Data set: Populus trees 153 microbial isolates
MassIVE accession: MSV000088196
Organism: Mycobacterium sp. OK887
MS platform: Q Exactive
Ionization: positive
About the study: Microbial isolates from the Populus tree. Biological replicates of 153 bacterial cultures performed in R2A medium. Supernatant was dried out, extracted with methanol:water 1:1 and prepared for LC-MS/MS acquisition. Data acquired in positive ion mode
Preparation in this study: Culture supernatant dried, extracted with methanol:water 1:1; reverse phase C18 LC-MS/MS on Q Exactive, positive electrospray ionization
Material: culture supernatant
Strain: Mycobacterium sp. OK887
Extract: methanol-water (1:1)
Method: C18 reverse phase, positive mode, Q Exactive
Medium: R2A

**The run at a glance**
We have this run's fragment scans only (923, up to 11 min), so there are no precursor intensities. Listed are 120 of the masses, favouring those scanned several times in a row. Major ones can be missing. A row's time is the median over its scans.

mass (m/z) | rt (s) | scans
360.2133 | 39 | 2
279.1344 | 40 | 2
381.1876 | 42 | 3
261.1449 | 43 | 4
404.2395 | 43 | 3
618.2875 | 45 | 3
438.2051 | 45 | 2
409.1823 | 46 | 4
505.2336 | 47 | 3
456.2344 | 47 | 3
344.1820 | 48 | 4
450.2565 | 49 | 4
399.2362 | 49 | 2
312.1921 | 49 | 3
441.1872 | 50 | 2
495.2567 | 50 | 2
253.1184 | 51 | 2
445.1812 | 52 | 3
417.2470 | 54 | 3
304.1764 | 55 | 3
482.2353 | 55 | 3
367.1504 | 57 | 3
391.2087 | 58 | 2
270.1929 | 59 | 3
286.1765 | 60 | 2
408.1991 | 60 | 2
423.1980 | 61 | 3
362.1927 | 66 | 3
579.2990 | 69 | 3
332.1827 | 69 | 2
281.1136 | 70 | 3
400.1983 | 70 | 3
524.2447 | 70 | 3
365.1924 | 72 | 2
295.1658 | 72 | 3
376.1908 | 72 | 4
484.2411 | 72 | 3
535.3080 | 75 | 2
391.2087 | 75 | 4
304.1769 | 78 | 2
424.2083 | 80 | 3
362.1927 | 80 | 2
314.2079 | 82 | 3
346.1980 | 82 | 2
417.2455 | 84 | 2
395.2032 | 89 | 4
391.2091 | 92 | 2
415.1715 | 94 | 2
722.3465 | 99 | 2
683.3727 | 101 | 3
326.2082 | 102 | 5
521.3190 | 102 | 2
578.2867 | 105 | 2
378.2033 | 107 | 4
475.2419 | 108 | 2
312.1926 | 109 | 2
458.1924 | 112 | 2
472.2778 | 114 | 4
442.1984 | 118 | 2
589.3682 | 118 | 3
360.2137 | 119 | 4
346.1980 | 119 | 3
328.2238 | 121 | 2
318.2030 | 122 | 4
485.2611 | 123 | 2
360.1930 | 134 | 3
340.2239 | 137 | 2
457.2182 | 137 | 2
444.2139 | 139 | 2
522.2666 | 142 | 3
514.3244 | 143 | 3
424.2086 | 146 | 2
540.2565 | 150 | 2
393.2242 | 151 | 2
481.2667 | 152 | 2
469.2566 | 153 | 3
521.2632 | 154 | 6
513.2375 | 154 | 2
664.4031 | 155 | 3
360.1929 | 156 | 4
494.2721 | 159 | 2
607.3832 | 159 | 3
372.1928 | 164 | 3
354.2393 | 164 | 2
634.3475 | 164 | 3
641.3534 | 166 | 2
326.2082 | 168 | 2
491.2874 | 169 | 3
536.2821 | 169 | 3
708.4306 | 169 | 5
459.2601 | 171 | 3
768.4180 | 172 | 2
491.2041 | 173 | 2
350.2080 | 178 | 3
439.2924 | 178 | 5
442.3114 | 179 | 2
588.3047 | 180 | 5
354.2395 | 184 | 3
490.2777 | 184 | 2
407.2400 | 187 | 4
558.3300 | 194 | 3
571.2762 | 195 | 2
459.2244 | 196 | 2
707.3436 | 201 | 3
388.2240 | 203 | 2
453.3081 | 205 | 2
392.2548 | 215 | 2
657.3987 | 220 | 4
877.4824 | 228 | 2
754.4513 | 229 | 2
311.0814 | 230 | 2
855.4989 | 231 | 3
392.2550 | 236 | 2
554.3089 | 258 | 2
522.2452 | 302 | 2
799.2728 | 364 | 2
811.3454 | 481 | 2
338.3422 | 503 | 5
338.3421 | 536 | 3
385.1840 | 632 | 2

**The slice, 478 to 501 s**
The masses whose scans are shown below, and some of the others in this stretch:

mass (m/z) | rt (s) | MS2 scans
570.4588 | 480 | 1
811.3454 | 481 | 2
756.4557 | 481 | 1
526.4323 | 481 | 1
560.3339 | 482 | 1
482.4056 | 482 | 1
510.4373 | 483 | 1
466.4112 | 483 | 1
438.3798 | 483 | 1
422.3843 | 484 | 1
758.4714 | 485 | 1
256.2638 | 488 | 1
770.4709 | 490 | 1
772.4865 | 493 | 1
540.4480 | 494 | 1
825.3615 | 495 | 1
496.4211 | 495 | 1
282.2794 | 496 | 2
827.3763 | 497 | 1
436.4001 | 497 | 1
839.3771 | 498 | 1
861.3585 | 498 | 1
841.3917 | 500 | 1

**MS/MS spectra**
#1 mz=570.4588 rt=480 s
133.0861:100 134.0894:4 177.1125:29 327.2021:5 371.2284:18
Ion C29H64NO9+, likely [M+NH4]+ of C29H60O9; structure open. Class: Organooxygen compounds.
Peak formulas, by exact mass:
- 371.2284 C16H35O9+
- 327.2021 C14H31O8+
- 177.1125 C8H17O4+
- 133.0861 C6H13O3+
Possible structures for C29H60O9 [M+NH4]+ (probability):
- 0.27 CCCCCCCCCCCC(C)OCCOCCOCCOCCOCCOCCOCCOCCO
- 0.18 CCCCCCCCCCCCCOCCOCCOCCOCCOCCOCCOCCOCCO
- 0.55 something else

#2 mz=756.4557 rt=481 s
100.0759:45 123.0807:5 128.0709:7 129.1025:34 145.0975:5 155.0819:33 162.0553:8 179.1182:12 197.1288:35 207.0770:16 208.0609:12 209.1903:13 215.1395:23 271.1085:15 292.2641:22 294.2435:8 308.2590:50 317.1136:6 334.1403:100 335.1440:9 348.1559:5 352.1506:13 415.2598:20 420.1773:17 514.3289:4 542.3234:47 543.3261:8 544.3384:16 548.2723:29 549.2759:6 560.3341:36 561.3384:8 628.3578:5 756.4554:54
Fragments with one fitting formula: 155.0819 C7H11N2O2+, 128.0709 C6H10NO2+, 123.0807 C8H11O+, 100.0759 C5H10NO+. Formula: undetermined. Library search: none.

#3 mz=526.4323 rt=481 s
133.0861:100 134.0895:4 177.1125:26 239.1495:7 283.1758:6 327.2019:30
Ion C27H60NO8+, likely [M+NH4]+ of C27H56O8; structure open. Class: Organooxygen compounds.
Peak formulas, by exact mass:
- 327.2019 C14H31O8+
- 283.1758 C12H27O7+
- 239.1495 C10H23O6+
Possible structures for C27H56O8 [M+NH4]+ (probability):
- 0.17 CCCCCCCCCCCCCOCCOCCOCCOCCOCCOCCOCCO
- 0.09 CCCCCCCCCCCC(C)OCCOCCOCCOCCOCCOCCOCCO (in silico)
- 0.74 something else

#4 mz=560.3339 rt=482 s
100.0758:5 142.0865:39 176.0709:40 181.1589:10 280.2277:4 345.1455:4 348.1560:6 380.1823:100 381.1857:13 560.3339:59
Fragments with one fitting formula: 142.0865 C7H12NO2+. Formula candidates: C30H46N3O7+ 0.37. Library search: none.

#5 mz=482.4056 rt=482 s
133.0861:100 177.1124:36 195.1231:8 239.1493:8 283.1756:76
Ion C25H56NO7+, likely [M+NH4]+ of C25H52O7; structure open. Class: Organooxygen compounds.
Peak formulas, by exact mass:
- 283.1756 C12H27O7+
- 239.1493 C10H23O6+
- 195.1231 C8H19O5+
Possible structures for C25H52O7 [M+NH4]+ (probability):
- 0.24 CCCCCCCCCCCCCOCCOCCOCCOCCOCCOCCO
- 0.08 CCCCCCCCCCCC(C)OCCOCCOCCOCCOCCOCCO (in silico)
- 0.68 something else

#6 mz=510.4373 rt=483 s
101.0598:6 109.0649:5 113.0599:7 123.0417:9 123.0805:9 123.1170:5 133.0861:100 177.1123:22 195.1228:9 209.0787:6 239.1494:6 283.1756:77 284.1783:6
Ion C27H60NO7+, likely [M+NH4]+ of C27H56O7; structure open.
Peak formulas, by exact mass:
- 283.1756 C12H27O7+
- 239.1494 C10H23O6+
- 195.1228 C8H19O5+
- 123.1170 C9H15+
- 123.0805 C8H11O+
- 113.0599 C6H9O2+
- 109.0649 C7H9O+
- 101.0598 C5H9O2+
Possible structures for C27H56O7 [M+NH4]+ (probability):
- 0.33 CCCCCCCCCCCCCCCOCCOCCOCCOCCOCCOCCO
- 0.06 CCCCCCCCCCCCCC(C)OCCOCCOCCOCCOCCOCCO (in silico)
- 0.61 something else

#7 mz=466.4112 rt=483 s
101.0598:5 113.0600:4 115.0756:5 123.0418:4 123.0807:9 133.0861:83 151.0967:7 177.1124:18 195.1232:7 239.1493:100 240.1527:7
Best ion formula, uncertain: C25H56NO6+.
Peak formulas, by exact mass:
- 239.1493 C10H23O6+
- 195.1232 C8H19O5+
- 151.0967 C6H15O4+
- 123.0807 C8H11O+
- 115.0756 C6H11O2+
- 113.0600 C6H9O2+
- 101.0598 C5H9O2+
Possible structures for C25H52O6 [M+NH4]+ (probability):
- 0.22 CCCCCCCCCCCCCCCOCCOCCOCCOCCOCCO
- 0.03 CCCCCCCCCCCCCC(C)OCCOCCOCCOCCOCCO (in silico)
- 0.75 something else

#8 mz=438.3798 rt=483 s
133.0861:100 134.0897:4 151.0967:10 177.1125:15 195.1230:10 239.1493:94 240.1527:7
Ion C23H52NO6+, likely [M+NH4]+ of C23H48O6; structure open. Class: Organooxygen compounds.
Peak formulas, by exact mass:
- 239.1493 C10H23O6+
- 195.1230 C8H19O5+
- 151.0967 C6H15O4+
Possible structures for C23H48O6 [M+NH4]+ (probability):
- 0.13 2-[2-[2-[2-(2-tridecoxyethoxy)ethoxy]ethoxy]ethoxy]ethanol, CCCCCCCCCCCCCOCCOCCOCCOCCOCCO
- 0.12 CCCCCCCCCCCC(C)OCCOCCOCCOCCOCCO (in silico)
- 0.75 something else

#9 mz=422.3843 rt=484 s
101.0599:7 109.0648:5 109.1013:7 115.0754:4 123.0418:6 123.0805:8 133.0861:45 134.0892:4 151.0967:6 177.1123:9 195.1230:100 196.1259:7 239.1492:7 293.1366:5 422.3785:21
Ion C23H52NO5+, likely [M+NH4]+ of C23H48O5; structure open.
Peak formulas, by exact mass:
- 195.1230 C8H19O5+
- 151.0967 C6H15O4+
- 123.0805 C8H11O+
- 115.0754 C6H11O2+
- 109.1013 C8H13+
- 109.0648 C7H9O+
- 101.0599 C5H9O2+
Possible structures for C23H48O5 [M+NH4]+ (probability):
- 0.48 2-[2-[2-(2-pentadecoxyethoxy)ethoxy]ethoxy]ethanol, CCCCCCCCCCCCCCCOCCOCCOCCOCCO
- 0.52 something else

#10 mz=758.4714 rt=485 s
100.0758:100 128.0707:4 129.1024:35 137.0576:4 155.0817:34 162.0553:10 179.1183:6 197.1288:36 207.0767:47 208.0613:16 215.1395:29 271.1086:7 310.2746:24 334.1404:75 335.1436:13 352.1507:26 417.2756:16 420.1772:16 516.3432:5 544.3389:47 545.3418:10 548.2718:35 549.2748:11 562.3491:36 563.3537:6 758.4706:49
Best ion formula, uncertain: C40H64N5O9+.
Peak formulas, by exact mass:
- 758.4706 precursor
- 562.3491 C30H48N3O7+
- 548.2718 C26H38N5O8+
- 544.3389 C30H46N3O6+
- 516.3432 C29H46N3O5+
- 420.1772 C20H26N3O7+
- 417.2756 C24H37N2O4+
- 352.1507 C16H22N3O6+
- 334.1404 C16H20N3O5+
- 310.2746 C19H36NO2+
- 271.1086 C15H15N2O3+
- 215.1395 C10H19N2O3+
- 207.0767 C10H11N2O3+
- 197.1288 C10H17N2O2+
- 179.1183 C10H15N2O+
- 162.0553 C9H8NO2+
- 155.0817 C7H11N2O2+
- 128.0707 C6H10NO2+
- 100.0758 C5H10NO+

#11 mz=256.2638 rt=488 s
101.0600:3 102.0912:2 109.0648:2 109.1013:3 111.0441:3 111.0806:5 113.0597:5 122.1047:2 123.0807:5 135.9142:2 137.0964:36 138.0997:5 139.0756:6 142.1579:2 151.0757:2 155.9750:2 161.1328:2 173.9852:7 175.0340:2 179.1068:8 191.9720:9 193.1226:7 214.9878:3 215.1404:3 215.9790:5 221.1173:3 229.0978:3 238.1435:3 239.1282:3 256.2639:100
Best ion formula, uncertain: C16H34NO+. Possibly formed in the source.

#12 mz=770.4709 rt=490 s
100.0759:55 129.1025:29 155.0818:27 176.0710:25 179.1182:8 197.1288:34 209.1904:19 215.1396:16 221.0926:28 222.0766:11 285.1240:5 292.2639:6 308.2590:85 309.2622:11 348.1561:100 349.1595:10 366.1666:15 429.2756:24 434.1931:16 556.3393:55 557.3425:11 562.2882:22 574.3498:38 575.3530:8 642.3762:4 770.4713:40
Best ion formula, uncertain: C41H64N5O9+.
Peak formulas, by exact mass:
- 770.4713 precursor
- 642.3762 C35H52N3O8+
- 574.3498 C31H48N3O7+
- 562.2882 C27H40N5O8+
- 556.3393 C31H46N3O6+
- 434.1931 C21H28N3O7+
- 429.2756 C25H37N2O4+
- 366.1666 C17H24N3O6+
- 348.1561 C17H22N3O5+
- 308.2590 C19H34NO2+
- 292.2639 C19H34NO+
- 285.1240 C16H17N2O3+
- 222.0766 C11H12NO4+
- 221.0926 C11H13N2O3+
- 215.1396 C10H19N2O3+
- 209.1904 C14H25O+
- 197.1288 C10H17N2O2+
- 179.1182 C10H15N2O+
- 176.0710 C10H10NO2+
- 155.0818 C7H11N2O2+
- 100.0759 C5H10NO+
Possible structures for C41H63N5O9 [M+H]+ (probability):
- 0.10 CCCCCCCCCCCC=CC(=O)N(O)CCCCC(NC(=O)C1(C)COC(c2ccccc2O)=N1)C(=O)OC(C)CC(=O)NC1CCCCNC1=O (in silico)
- 0.03 CCCCCCCCCCCC=CC(=O)N(O)CCCCC(NC(=O)C1N=C(c2ccccc2O)OC1C)C(=O)OC(C)CC(=O)NC1CCCCNC1=O (in silico)
- 0.87 something else

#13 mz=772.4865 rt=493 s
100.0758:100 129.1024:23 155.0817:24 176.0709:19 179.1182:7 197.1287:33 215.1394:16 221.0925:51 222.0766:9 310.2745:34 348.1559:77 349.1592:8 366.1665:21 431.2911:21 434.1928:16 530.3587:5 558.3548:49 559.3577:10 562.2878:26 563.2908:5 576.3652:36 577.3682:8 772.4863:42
Best ion formula, uncertain: C41H66N5O9+.
Peak formulas, by exact mass:
- 772.4863 precursor
- 576.3652 C31H50N3O7+
- 562.2878 C27H40N5O8+
- 558.3548 C31H48N3O6+
- 530.3587 C30H48N3O5+
- 434.1928 C21H28N3O7+
- 431.2911 C25H39N2O4+
- 366.1665 C17H24N3O6+
- 348.1559 C17H22N3O5+
- 310.2745 C19H36NO2+
- 221.0925 C11H13N2O3+
- 215.1394 C10H19N2O3+
- 197.1287 C10H17N2O2+
- 179.1182 C10H15N2O+
- 176.0709 C10H10NO2+
- 155.0817 C7H11N2O2+
- 100.0758 C5H10NO+
Possible structures for C41H65N5O9 [M+H]+ (probability):
- 0.14 CCCCCCCCCCCCCC(=O)N(O)CCCCC(NC(=O)C1(C)COC(c2ccccc2O)=N1)C(=O)OC(C)CC(=O)NC1CCCCNC1=O (in silico)
- 0.86 something else

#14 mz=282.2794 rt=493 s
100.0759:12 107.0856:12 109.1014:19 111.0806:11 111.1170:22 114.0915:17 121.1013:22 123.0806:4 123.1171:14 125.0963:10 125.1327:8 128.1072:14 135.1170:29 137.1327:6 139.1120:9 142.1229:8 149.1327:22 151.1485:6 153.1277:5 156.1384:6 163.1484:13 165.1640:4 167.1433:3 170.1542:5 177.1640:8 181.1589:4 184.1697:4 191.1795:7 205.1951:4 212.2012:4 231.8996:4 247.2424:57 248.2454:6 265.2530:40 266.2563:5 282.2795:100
Tentatively the lipid FA 18:1 amide (C18H35NO, [M+H]+).
Peak formulas, by exact mass:
- 282.2795 precursor
- 265.2530 C18H33O+
- 247.2424 C18H31+
- 212.2012 C13H26NO+
- 205.1951 C15H25+
- 184.1697 C11H22NO+
- 181.1589 C12H21O+
- 170.1542 C10H20NO+
- 167.1433 C11H19O+
- 165.1640 C12H21+
- 156.1384 C9H18NO+
- 153.1277 C10H17O+
- 151.1485 C11H19+
- 149.1327 C11H17+
- 142.1229 C8H16NO+
- 139.1120 C9H15O+
- 137.1327 C10H17+
- 135.1170 C10H15+
- 128.1072 C7H14NO+
- 125.1327 C9H17+
- 125.0963 C8H13O+
- 123.1171 C9H15+
- 123.0806 C8H11O+
- 121.1013 C9H13+
- 114.0915 C6H12NO+
- 111.1170 C8H15+
- 111.0806 C7H11O+
- 109.1014 C8H13+
- 107.0856 C8H11+
- 100.0759 C5H10NO+

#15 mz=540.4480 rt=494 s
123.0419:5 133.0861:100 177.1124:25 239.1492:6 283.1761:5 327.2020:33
Tentatively CCCCCCCCCCCCCCOCCOCCOCCOCCOCCOCCOCCO or a related isomer (C28H58O8, [M+NH4]+). Class: Organooxygen compounds.
Peak formulas, by exact mass:
- 327.2020 C14H31O8+
- 283.1761 C12H27O7+
- 239.1492 C10H23O6+

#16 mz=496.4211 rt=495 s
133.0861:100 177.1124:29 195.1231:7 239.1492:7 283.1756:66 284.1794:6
Ion C26H58NO7+, likely [M+NH4]+ of C26H54O7; structure open. Class: Organooxygen compounds.
Peak formulas, by exact mass:
- 283.1756 C12H27O7+
- 239.1492 C10H23O6+
- 195.1231 C8H19O5+
Possible structures for C26H54O7 [M+NH4]+ (probability):
- 0.43 3,6,9,12,15,18-Hexaoxadotriacontan-1-ol, CCCCCCCCCCCCCCOCCOCCOCCOCCOCCOCCO
- 0.07 CCCCCCCCCCCCC(C)OCCOCCOCCOCCOCCOCCO (in silico)
- 0.50 something else

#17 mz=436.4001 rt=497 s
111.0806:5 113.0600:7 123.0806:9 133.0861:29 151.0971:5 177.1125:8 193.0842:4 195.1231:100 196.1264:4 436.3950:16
Tentatively 2-[2-[2-(2-hexadecoxyethoxy)ethoxy]ethoxy]ethanol, CCCCCCCCCCCCCCCCOCCOCCOCCOCCO or a related isomer (C24H50O5, [M+NH4]+). Class: Organooxygen compounds.
Peak formulas, by exact mass:
- 436.3950 precursor
- 195.1231 C8H19O5+
- 151.0971 C6H15O4+
- 123.0806 C8H11O+
- 113.0600 C6H9O2+
- 111.0806 C7H11O+

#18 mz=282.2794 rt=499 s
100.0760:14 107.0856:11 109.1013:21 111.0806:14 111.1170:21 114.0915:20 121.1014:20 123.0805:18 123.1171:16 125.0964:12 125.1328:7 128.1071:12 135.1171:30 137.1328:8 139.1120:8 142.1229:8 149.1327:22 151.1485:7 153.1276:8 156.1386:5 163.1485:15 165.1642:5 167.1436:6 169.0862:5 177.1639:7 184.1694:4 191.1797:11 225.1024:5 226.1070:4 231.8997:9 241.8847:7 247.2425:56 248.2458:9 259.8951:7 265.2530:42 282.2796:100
Tentatively the lipid FA 18:1 amide (C18H35NO, [M+H]+).
Peak formulas, by exact mass:
- 282.2796 precursor
- 265.2530 C18H33O+
- 247.2425 C18H31+
- 184.1694 C11H22NO+
- 167.1436 C11H19O+
- 165.1642 C12H21+
- 156.1386 C9H18NO+
- 153.1276 C10H17O+
- 151.1485 C11H19+
- 149.1327 C11H17+
- 142.1229 C8H16NO+
- 139.1120 C9H15O+
- 137.1328 C10H17+
- 135.1171 C10H15+
- 128.1071 C7H14NO+
- 125.1328 C9H17+
- 125.0964 C8H13O+
- 123.1171 C9H15+
- 123.0805 C8H11O+
- 121.1014 C9H13+
- 114.0915 C6H12NO+
- 111.1170 C8H15+
- 111.0806 C7H11O+
- 109.1013 C8H13+
- 107.0856 C8H11+
- 100.0760 C5H10NO+

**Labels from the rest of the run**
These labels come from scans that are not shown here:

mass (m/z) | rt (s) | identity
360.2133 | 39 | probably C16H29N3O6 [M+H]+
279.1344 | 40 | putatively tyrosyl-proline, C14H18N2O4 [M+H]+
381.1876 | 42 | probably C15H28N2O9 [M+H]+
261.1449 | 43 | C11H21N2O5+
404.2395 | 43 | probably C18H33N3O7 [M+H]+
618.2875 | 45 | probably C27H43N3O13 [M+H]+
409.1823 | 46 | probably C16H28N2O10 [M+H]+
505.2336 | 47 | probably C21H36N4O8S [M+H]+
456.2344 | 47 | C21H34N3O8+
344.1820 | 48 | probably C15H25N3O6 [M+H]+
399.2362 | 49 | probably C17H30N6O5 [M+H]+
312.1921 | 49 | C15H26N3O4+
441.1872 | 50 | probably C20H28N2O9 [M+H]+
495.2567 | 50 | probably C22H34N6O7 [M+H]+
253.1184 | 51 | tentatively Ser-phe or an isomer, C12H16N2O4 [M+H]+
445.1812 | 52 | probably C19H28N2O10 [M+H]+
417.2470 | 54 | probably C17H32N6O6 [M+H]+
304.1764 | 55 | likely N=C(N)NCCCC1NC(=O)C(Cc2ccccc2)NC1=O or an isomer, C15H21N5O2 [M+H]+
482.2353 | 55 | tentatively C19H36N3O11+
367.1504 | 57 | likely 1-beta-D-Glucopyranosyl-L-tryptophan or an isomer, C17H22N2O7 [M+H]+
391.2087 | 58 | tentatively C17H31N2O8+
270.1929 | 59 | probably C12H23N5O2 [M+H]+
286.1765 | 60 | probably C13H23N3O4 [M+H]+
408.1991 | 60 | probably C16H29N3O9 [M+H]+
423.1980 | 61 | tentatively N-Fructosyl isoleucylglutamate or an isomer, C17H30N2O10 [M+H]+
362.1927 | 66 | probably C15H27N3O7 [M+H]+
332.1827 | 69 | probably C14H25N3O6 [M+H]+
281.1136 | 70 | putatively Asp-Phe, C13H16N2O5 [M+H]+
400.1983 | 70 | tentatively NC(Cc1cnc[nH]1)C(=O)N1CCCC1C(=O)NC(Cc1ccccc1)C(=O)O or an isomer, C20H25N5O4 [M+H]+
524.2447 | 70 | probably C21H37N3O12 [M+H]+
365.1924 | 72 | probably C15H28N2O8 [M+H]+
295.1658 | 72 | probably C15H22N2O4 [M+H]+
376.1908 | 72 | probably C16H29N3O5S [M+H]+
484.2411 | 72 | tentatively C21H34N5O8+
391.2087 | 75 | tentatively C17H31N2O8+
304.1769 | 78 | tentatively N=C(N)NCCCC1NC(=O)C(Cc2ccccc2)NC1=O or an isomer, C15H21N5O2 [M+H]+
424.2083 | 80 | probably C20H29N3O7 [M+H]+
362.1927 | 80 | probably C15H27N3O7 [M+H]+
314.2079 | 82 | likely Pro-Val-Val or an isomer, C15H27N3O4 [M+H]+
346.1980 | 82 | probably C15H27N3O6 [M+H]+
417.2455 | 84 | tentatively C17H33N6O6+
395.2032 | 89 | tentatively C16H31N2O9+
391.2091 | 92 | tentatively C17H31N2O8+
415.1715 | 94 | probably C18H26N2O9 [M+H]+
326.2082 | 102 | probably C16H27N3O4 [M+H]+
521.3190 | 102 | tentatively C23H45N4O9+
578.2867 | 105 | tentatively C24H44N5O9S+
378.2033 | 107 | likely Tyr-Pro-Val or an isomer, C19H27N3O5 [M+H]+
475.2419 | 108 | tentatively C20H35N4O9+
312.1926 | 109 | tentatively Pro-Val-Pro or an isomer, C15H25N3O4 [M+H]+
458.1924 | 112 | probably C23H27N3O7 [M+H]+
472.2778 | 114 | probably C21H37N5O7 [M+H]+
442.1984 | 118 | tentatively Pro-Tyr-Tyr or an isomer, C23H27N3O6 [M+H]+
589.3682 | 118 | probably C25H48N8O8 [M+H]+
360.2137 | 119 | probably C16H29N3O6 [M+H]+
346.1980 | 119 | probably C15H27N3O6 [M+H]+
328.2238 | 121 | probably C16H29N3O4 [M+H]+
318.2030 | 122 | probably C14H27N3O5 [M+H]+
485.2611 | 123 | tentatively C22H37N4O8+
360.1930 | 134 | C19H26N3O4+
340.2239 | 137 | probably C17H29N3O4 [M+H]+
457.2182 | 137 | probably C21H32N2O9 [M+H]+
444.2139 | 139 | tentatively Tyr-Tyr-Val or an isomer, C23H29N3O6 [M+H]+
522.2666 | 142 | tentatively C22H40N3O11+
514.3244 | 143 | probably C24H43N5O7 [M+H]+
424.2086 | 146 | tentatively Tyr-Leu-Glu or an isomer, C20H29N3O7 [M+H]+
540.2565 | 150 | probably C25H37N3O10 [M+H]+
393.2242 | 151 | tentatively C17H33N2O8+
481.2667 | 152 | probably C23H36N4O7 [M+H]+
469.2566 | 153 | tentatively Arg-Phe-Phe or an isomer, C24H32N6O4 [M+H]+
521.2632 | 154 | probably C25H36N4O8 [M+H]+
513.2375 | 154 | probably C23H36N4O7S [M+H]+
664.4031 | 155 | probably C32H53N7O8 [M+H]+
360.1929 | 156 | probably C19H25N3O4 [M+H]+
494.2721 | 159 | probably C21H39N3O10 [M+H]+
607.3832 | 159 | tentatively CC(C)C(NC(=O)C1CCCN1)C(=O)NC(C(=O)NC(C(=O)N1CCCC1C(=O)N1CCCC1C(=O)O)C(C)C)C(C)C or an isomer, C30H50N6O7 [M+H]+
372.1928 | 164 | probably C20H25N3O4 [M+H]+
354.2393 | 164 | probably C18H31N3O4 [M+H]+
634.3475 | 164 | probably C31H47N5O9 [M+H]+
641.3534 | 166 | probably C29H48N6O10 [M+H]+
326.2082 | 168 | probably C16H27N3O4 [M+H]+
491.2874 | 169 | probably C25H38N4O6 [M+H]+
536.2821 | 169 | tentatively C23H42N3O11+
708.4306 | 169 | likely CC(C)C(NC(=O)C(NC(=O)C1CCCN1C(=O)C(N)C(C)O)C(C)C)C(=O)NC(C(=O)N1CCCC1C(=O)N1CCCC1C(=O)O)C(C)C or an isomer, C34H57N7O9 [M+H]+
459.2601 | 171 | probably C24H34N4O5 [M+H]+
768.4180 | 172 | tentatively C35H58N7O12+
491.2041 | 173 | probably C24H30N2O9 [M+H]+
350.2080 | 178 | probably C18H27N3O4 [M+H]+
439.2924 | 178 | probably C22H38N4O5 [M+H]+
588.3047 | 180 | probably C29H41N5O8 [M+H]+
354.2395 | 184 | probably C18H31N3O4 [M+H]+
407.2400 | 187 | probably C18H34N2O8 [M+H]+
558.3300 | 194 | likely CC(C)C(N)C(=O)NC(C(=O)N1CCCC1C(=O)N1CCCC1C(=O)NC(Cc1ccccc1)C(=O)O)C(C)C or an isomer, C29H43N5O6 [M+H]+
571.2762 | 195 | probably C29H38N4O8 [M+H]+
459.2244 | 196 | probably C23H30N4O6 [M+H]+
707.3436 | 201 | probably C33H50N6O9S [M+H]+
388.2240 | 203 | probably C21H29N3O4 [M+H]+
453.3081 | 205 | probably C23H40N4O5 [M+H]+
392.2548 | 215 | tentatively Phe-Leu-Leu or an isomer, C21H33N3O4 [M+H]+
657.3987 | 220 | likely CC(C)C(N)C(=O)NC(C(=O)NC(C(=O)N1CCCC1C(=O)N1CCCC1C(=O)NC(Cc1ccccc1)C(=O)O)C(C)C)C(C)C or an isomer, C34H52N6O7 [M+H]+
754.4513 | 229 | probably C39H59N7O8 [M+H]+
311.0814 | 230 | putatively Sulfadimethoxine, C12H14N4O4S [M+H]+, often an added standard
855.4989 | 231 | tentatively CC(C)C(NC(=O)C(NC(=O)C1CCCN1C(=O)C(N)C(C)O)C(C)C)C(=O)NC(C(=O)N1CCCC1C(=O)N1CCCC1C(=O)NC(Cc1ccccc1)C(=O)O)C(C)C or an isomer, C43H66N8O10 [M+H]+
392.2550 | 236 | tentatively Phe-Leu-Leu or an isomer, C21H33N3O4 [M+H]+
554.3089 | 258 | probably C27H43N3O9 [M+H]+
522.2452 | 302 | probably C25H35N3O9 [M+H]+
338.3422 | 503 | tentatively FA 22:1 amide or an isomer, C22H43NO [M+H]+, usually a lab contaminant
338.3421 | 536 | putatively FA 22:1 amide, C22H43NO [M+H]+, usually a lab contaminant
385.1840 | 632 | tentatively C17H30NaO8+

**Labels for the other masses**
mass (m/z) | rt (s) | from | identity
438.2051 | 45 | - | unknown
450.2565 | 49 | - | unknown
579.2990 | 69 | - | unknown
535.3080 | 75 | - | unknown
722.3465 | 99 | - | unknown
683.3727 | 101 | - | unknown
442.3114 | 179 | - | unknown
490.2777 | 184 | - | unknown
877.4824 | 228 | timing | probably [M+Na]+ of the molecule that gives 855.4989 (C43H66N8O10)
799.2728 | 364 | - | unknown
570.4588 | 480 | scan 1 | probably C29H60O9 [M+NH4]+
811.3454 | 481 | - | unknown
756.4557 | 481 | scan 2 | unknown
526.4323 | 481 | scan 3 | probably C27H56O8 [M+NH4]+
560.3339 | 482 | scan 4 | unknown
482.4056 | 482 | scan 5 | probably C25H52O7 [M+NH4]+
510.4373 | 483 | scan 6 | probably C27H56O7 [M+NH4]+
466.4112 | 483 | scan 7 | tentatively C25H56NO6+
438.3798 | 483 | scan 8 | probably C23H48O6 [M+NH4]+
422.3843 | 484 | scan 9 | probably C23H48O5 [M+NH4]+
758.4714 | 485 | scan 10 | tentatively C40H64N5O9+
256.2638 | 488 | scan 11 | tentatively C16H34NO+
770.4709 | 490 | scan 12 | tentatively C41H64N5O9+
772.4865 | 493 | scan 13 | tentatively C41H66N5O9+
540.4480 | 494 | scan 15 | tentatively CCCCCCCCCCCCCCOCCOCCOCCOCCOCCOCCOCCO or an isomer, C28H58O8 [M+NH4]+, usually a lab contaminant
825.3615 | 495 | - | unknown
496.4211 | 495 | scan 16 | probably C26H54O7 [M+NH4]+
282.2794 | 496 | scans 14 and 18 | tentatively FA 18:1 amide, C18H35NO [M+H]+, usually a lab contaminant
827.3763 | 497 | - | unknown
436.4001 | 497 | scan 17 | tentatively 2-[2-[2-(2-hexadecoxyethoxy)ethoxy]ethoxy]ethanol or an isomer, C24H50O5 [M+NH4]+, usually a lab contaminant
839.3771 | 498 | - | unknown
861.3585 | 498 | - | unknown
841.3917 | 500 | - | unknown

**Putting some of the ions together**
- At 231 s, 2 masses probably come from one molecule, tentatively CC(C)C(NC(=O)C(NC(=O)C1CCCN1C(=O)C(N)C(C)O)C(C)C)C(=O)NC(C(=O)N1CCCC1C(=O)N1CCCC1C(=O)NC(Cc1ccccc1)C(=O)O)C(C)C or an isomer (C43H66N8O10): 855.4989 [M+H]+ and 877.4824 [M+Na]+.